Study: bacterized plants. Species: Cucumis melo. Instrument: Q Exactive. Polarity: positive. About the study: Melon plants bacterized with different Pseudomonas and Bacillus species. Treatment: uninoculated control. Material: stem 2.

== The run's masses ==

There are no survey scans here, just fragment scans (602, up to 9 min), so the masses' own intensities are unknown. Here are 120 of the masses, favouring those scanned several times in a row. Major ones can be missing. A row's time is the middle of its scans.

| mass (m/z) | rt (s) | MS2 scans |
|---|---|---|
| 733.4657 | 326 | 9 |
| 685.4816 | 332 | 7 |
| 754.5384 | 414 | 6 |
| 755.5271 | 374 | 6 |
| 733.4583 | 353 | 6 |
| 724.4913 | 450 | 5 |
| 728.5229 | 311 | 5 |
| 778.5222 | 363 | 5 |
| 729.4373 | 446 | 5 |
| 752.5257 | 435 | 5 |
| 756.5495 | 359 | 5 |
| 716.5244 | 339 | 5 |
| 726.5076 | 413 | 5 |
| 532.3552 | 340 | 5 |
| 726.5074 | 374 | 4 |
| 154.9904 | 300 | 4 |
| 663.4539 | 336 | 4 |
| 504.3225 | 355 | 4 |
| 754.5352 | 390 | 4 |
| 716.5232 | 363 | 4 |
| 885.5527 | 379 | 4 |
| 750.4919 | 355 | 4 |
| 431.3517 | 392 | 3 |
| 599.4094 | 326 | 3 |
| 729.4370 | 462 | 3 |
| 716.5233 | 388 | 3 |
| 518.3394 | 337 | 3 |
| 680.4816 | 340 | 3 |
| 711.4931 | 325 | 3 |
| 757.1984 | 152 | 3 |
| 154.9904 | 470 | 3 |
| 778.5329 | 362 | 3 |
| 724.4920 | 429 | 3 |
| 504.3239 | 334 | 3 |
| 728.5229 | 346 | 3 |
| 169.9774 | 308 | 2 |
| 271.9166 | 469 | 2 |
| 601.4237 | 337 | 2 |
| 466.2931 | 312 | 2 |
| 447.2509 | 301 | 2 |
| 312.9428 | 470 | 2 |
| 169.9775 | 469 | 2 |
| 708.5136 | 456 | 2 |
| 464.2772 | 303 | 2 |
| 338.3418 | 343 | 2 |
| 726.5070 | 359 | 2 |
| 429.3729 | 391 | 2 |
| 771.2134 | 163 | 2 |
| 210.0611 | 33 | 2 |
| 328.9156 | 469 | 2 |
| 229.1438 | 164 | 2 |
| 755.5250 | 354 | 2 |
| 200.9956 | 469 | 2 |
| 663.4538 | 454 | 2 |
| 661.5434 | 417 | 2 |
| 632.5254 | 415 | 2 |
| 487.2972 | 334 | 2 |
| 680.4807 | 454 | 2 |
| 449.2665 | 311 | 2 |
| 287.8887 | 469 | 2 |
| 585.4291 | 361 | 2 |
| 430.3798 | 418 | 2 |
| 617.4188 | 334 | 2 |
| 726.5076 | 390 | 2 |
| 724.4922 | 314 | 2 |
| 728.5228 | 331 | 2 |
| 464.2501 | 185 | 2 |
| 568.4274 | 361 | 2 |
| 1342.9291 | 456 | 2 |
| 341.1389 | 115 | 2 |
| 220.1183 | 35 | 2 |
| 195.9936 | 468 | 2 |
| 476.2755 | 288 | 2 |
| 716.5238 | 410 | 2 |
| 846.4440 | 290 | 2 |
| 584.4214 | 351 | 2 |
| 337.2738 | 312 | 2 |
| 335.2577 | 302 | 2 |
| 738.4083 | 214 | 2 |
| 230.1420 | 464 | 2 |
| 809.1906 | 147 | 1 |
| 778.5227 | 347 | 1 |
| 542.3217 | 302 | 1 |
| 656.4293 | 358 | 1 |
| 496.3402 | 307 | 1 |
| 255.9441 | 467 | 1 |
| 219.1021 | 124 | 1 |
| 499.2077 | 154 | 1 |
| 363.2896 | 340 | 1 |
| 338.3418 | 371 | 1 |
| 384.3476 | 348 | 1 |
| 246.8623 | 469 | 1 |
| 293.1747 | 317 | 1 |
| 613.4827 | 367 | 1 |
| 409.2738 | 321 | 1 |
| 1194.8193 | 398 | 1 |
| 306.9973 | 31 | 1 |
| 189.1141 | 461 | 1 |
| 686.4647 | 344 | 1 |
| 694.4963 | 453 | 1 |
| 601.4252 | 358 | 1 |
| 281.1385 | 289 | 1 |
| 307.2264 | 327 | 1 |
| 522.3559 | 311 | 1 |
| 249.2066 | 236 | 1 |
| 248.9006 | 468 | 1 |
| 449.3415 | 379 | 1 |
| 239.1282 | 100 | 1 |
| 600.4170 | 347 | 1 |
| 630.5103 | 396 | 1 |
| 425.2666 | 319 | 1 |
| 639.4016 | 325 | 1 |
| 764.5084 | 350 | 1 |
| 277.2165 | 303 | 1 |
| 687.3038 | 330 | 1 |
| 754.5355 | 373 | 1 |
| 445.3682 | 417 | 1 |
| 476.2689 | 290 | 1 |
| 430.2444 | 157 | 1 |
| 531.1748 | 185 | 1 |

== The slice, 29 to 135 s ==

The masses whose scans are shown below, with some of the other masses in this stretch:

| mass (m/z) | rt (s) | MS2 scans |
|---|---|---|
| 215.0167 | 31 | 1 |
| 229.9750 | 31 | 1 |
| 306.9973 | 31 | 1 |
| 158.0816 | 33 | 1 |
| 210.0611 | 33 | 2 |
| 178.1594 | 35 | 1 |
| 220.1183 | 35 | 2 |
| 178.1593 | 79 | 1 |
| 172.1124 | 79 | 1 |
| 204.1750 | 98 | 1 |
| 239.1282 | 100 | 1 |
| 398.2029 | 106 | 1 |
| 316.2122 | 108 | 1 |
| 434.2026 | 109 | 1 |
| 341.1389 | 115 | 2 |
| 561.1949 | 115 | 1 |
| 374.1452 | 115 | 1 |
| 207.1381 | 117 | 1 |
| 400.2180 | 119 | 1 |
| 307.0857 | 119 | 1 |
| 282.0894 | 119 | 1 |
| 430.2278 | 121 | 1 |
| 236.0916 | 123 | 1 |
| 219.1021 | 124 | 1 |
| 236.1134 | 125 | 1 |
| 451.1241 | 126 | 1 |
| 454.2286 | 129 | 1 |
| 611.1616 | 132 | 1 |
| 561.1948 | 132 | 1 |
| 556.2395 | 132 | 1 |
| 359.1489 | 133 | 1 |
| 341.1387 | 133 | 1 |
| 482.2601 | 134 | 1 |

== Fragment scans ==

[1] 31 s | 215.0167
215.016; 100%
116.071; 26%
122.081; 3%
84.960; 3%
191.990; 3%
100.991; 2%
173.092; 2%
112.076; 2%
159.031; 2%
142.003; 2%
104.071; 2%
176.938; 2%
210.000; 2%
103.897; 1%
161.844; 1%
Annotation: Likely inorganic or metal-containing ion. A better scan would help confirm this. Confidence 0.78.

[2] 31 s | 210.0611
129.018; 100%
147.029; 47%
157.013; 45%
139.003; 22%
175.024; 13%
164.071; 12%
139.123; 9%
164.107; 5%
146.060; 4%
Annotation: Citric acid, C6H8O7, [M+NH4]+, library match (level 2). SMILES O=C(O)CC(O)(CC(=O)O)C(=O)O.
Fragment ions:
129.018 = C5H5O4+
147.029 = C5H7O5+ (loss of CH5NO2)
157.013 = C6H5O5+ (loss of 2 H2O + NH3)
175.024 = C6H7O6+ (loss of H2O + NH3)

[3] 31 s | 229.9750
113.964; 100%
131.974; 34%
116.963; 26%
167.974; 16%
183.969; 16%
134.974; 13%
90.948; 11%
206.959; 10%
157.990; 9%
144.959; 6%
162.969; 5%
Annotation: Likely inorganic or metal-containing ion. Confidence 0.80.

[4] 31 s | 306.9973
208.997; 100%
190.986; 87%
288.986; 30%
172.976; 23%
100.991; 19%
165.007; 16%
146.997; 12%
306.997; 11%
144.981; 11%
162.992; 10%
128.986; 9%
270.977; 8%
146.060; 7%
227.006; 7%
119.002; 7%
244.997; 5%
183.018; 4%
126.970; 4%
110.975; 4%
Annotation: Likely calcium adduct ion: CaC8H11O10+. Confidence 0.92.

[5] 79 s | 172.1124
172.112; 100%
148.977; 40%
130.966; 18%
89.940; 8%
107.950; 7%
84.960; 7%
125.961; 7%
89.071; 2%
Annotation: Likely inorganic or metal-containing ion. Confidence 0.80.

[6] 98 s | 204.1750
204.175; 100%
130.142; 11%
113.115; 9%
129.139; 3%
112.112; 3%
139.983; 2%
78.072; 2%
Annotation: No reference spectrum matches. No formula scored well. By mass alone: 112.112 C7H14N+.

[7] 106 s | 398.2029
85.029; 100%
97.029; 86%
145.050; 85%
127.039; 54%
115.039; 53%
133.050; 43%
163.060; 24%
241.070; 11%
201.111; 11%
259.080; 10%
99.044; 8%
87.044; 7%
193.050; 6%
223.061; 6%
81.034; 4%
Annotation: Tentatively C=C(C)CCOC1OC(COC2OCC(O)C(O)C2O)C(O)C(O)C1O or a related isomer (C16H28O10, [M+NH4]+). Confidence 0.52. Class: Fatty Acyls.
Fragment ions:
81.034 = C5H5O+
85.029 = C4H5O2+
87.044 = C4H7O2+
97.029 = C5H5O2+
99.044 = C5H7O2+
115.039 = C5H7O3+
127.039 = C6H7O3+
133.050 = C5H9O4+
145.050 = C6H9O4+
163.060 = C6H11O5+
193.050 = C10H9O4+
201.111 = C10H17O4+
Structure candidates for C16H28O10 [M+NH4]+, most likely first:
C=C(C)CCOC1OC(COC2OCC(O)C(O)C2O)C(O)C(O)C1O (0.08)
C=C(C)CCOC1OC(COC2OC(CO)C(O)C2O)C(O)C(O)C1O (0.05)
CCC=CCOC1OC(COC2OCC(O)C(O)C2O)C(O)C(O)C1O (0.05)
none of these (0.82)

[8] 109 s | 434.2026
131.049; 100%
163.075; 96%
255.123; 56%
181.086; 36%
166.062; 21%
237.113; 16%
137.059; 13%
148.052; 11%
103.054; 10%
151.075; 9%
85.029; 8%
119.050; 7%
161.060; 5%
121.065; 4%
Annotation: Tentatively COc1cc(C=CCO)ccc1OC(CO)COC1OC(CO)C(O)C(O)C1O or a related isomer (C19H28O10, [M+NH4]+). Confidence 0.52.
Fragment ions:
85.029 = C4H5O2+
103.054 = C8H7+
119.050 = C8H7O+
121.065 = C8H9O+
131.049 = C9H7O+
137.059 = C8H9O2+
148.052 = C9H8O2+•
151.075 = C9H11O2+
161.060 = C10H9O2+
163.075 = C10H11O2+
166.062 = C9H10O3+•
181.086 = C10H13O3+
237.113 = C13H17O4+
255.123 = C13H19O5+
Structure candidates for C19H28O10 [M+NH4]+, most likely first:
COc1cc(C=CCO)ccc1OC(CO)COC1OC(CO)C(O)C(O)C1O (0.28)
COc1cc(C=CCOC(CO)COC2OC(CO)C(O)C(O)C2O)ccc1O (0.13)
none of these (0.59)

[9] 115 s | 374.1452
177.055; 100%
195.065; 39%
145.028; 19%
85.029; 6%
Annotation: Tentatively COc1cc(C=CC(=O)O)ccc1OC1OC(CO)C(O)C(O)C1O or a related isomer (C16H20O9, [M+NH4]+). Confidence 0.61. Class: Organooxygen compounds.
Fragment ions:
85.029 = C4H5O2+
145.028 = C9H5O2+
177.055 = C10H9O3+
195.065 = C10H11O4+

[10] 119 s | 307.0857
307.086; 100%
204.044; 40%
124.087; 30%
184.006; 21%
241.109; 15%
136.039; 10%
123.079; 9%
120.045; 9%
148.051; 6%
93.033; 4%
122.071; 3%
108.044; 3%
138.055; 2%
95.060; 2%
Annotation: [M+H]+ of C13H14N4O3S, probably Cc1cc(C)nc(NS(=O)(=O)c2ccc(NC=O)cc2)n1. Confidence 0.73.
Fragment ions:
93.033 = C6H5O+
95.060 = C5H7N2+
108.044 = C6H6NO+
120.045 = C7H6NO+ from *c1ccc(NC=O)cc1
122.071 = C6H8N3+ from *Nc1nc(C)cc(C)n1
123.079 = C6H9N3+•
124.087 = C6H10N3+ from *Nc1nc(C)cc(C)n1
136.039 = C7H6NO2+
138.055 = C7H8NO2+
148.051 = C7H6N3O+
184.006 = C7H6NO3S+ from *S(=O)(=O)c1ccc(NC=O)cc1
204.044 = C6H10N3O3S+
241.109 = C13H13N4O+ (loss of H2O2S)
307.086 = precursor
Structure candidates for C13H14N4O3S [M+H]+, most likely first:
Cc1cc(C)nc(NS(=O)(=O)c2ccc(NC=O)cc2)n1 (0.73)
none of these (0.27)

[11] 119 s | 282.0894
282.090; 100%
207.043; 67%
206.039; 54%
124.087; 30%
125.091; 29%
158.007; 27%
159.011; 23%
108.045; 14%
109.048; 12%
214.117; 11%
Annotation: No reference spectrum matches. No formula scored well. By mass alone: 124.087 C6H10N3+, 108.045 C6H6NO+.

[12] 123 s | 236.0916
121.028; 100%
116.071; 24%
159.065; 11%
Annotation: Likely formula C12H13NO4 ([M+H]+, ion C12H14NO4+). Confidence 0.98.
Fragment ions:
116.071 = C5H10NO2+
121.028 = C7H5O2+
159.065 = C7H11O4+ (loss of C5H3N)

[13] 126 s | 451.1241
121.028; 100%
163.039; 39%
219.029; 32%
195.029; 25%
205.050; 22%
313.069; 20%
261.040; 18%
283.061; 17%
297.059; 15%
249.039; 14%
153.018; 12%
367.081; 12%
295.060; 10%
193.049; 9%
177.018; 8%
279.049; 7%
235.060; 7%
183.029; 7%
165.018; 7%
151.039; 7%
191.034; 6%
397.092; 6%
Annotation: [M+H]+ of C21H22O11; best candidate, uncertain: 6C-glucosyl-2-hydroxynaringenin, O=C(CC(=O)c1c(O)cc(O)c(C2OC(CO)C(O)C(O)C2O)c1O)c1ccc(O)cc1. Confidence 0.56.
Fragment ions:
121.028 = C7H5O2+
151.039 = C8H7O3+
153.018 = C7H5O4+
163.039 = C9H7O3+
165.018 = C8H5O4+
177.018 = C9H5O4+
183.029 = C8H7O5+
191.034 = C10H7O4+
193.049 = C10H9O4+
195.029 = C9H7O5+
205.050 = C11H9O4+
219.029 = C11H7O5+
235.060 = C12H11O5+
249.039 = C12H9O6+
261.040 = C13H9O6+
279.049 = C13H11O7+
283.061 = C16H11O5+
367.081 = C20H15O7+
397.092 = C21H17O8+ (loss of 3 H2O)
Structure candidates for C21H22O11 [M+H]+, most likely first:
6C-glucosyl-2-hydroxynaringenin, O=C(CC(=O)c1c(O)cc(O)c(C2OC(CO)C(O)C(O)C2O)c1O)c1ccc(O)cc1 (0.56)
O=C1CC(O)(c2ccc(O)cc2)Oc2c1c(O)cc(O)c2C1OC(CO)C(O)C(O)C1O (0.05)
none of these (0.39)

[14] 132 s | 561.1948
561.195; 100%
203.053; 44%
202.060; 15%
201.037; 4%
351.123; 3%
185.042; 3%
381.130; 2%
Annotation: Tentatively COc1cc(C(OC2OC(CO)C(O)C(O)C2O)C(CO)Oc2ccc(C=CCO)cc2OC)ccc1O or a related isomer (C26H34O12, [M+Na]+). Confidence 0.53. Class: Organooxygen compounds.
Fragment ions:
185.042 = C6H10NaO5+
201.037 = C6H10NaO6+
202.060 = C10H11NaO3+•
203.053 = C6H12NaO6+
381.130 = C20H22NaO6+
561.195 = precursor
Structure candidates for C26H34O12 [M+Na]+, most likely first:
COc1cc(C(OC2OC(CO)C(O)C(O)C2O)C(CO)Oc2ccc(C=CCO)cc2OC)ccc1O (0.23)
COc1ccc(C(OC2OC(CO)C(O)C(O)C2O)C(CO)Oc2ccc(C=CCO)cc2OC)cc1O (0.10)
Citrusin A, COc1cc(C=CCO)ccc1OC(CO)C(O)c1ccc(OC2OC(CO)C(O)C(O)C2O)c(OC)c1 (0.06)
COc1cc(C(O)C(COC2OC(CO)C(O)C(O)C2O)Oc2ccc(C=CCO)cc2OC)ccc1O (0.05)
none of these (0.56)

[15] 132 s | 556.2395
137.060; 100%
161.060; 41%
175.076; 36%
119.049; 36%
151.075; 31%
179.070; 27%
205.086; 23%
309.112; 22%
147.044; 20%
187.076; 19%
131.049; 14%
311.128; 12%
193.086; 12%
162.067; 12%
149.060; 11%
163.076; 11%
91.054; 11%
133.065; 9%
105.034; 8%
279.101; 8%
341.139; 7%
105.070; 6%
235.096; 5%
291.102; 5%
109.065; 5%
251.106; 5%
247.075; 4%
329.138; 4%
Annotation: Appears at about the same time as scan 14, and the two masses fit one molecule, C26H34O12, as [M+Na]+ there and [M+NH4]+ here. Tentatively COc1cc(C(OC2OC(CO)C(O)C(O)C2O)C(CO)Oc2ccc(C=CCO)cc2OC)ccc1O or a related isomer (C26H34O12, [M+NH4]+). Confidence 0.53.
Fragment ions:
91.054 = C7H7+
105.034 = C7H5O+
105.070 = C8H9+
109.065 = C7H9O+
119.049 = C8H7O+
131.049 = C9H7O+
133.065 = C9H9O+
137.060 = C8H9O2+
147.044 = C9H7O2+
149.060 = C9H9O2+
151.075 = C9H11O2+
161.060 = C10H9O2+
162.067 = C10H10O2+•
163.076 = C10H11O2+
175.076 = C11H11O2+
179.070 = C10H11O3+
187.076 = C12H11O2+
193.086 = C11H13O3+
205.086 = C12H13O3+
235.096 = C13H15O4+
247.075 = C17H11O2+
251.106 = C17H15O2+
279.101 = C18H15O3+
291.102 = C19H15O3+
329.138 = C19H21O5+

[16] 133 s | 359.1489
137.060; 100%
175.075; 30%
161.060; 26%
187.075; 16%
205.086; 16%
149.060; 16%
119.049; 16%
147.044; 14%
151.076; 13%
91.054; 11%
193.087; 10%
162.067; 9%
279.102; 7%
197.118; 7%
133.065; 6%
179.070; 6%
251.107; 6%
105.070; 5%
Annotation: [M+H-H2O]+ of C20H24O7; best candidate, uncertain: COc1cc(C(O)C(CO)Oc2ccc(C=CCO)cc2OC)ccc1O. Confidence 0.59.
Fragment ions:
91.054 = C7H7+
105.070 = C8H9+
119.049 = C8H7O+
133.065 = C9H9O+
137.060 = C8H9O2+
147.044 = C9H7O2+
149.060 = C9H9O2+
151.076 = C9H11O2+
161.060 = C10H9O2+
175.075 = C11H11O2+
179.070 = C10H11O3+
187.075 = C12H11O2+
193.087 = C11H13O3+
197.118 = C11H17O3+
205.086 = C12H13O3+
251.107 = C17H15O2+
279.102 = C18H15O3+
Structure candidates for C20H24O7 [M+H-H2O]+, most likely first:
COc1cc(C(O)C(CO)Oc2ccc(C=CCO)cc2OC)ccc1O (0.59)
none of these (0.41)

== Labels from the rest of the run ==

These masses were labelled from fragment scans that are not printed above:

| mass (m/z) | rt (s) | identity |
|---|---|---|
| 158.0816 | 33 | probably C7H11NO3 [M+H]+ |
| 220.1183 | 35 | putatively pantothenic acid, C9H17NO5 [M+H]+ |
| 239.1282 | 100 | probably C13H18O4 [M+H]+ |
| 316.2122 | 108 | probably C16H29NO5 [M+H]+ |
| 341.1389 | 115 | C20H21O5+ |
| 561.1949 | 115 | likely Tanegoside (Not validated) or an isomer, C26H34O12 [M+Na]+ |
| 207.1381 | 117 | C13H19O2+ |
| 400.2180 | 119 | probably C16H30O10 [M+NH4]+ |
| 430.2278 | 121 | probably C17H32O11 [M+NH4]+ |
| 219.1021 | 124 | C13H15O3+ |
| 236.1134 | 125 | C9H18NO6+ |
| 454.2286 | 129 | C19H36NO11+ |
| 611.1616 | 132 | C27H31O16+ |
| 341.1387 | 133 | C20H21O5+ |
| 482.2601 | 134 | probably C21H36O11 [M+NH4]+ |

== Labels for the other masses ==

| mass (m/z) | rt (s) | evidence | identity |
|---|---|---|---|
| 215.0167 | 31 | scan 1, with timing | probably [M+Na]+ of the molecule that gives 210.0611 (putatively Citric acid) |
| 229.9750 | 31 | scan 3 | probably an inorganic or metal-containing ion |
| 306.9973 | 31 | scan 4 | probably a calcium adduct ion |
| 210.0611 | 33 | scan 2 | putatively Citric acid, C6H8O7 [M+NH4]+ |
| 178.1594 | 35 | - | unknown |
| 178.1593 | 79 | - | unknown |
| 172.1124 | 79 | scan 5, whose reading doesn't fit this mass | unknown |
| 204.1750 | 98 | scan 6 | unknown |
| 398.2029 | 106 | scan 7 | tentatively C=C(C)CCOC1OC(COC2OCC(O)C(O)C2O)C(O)C(O)C1O or an isomer, C16H28O10 [M+NH4]+ |
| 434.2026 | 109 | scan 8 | tentatively COc1cc(C=CCO)ccc1OC(CO)COC1OC(CO)C(O)C(O)C1O or an isomer, C19H28O10 [M+NH4]+ |
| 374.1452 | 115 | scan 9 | tentatively COc1cc(C=CC(=O)O)ccc1OC1OC(CO)C(O)C(O)C1O or an isomer, C16H20O9 [M+NH4]+ |
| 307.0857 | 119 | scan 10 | likely Cc1cc(C)nc(NS(=O)(=O)c2ccc(NC=O)cc2)n1, C13H14N4O3S [M+H]+ |
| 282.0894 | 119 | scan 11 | unknown |
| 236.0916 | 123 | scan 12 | probably C12H13NO4 [M+H]+ |
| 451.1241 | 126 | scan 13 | tentatively 6C-glucosyl-2-hydroxynaringenin, C21H22O11 [M+H]+ |
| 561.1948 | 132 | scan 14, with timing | probably [M+Na]+ of the molecule that gives 556.2395 (C26H34O12) |
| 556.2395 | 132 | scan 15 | tentatively COc1cc(C(OC2OC(CO)C(O)C(O)C2O)C(CO)Oc2ccc(C=CCO)cc2OC)ccc1O or an isomer, C26H34O12 [M+NH4]+ |
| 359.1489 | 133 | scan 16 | tentatively COc1cc(C(O)C(CO)Oc2ccc(C=CCO)cc2OC)ccc1O, C20H24O7 [M+H-H2O]+ |

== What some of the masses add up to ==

- At 33 s, 2 masses probably come from one molecule, putatively Citric acid (C6H8O7): 210.0611 [M+NH4]+ and 215.0167 [M+Na]+.
- At 132 s, 2 masses probably come from one molecule, tentatively COc1cc(C(OC2OC(CO)C(O)C(O)C2O)C(CO)Oc2ccc(C=CCO)cc2OC)ccc1O or an isomer (C26H34O12): 556.2395 [M+NH4]+ and 561.1948 [M+Na]+.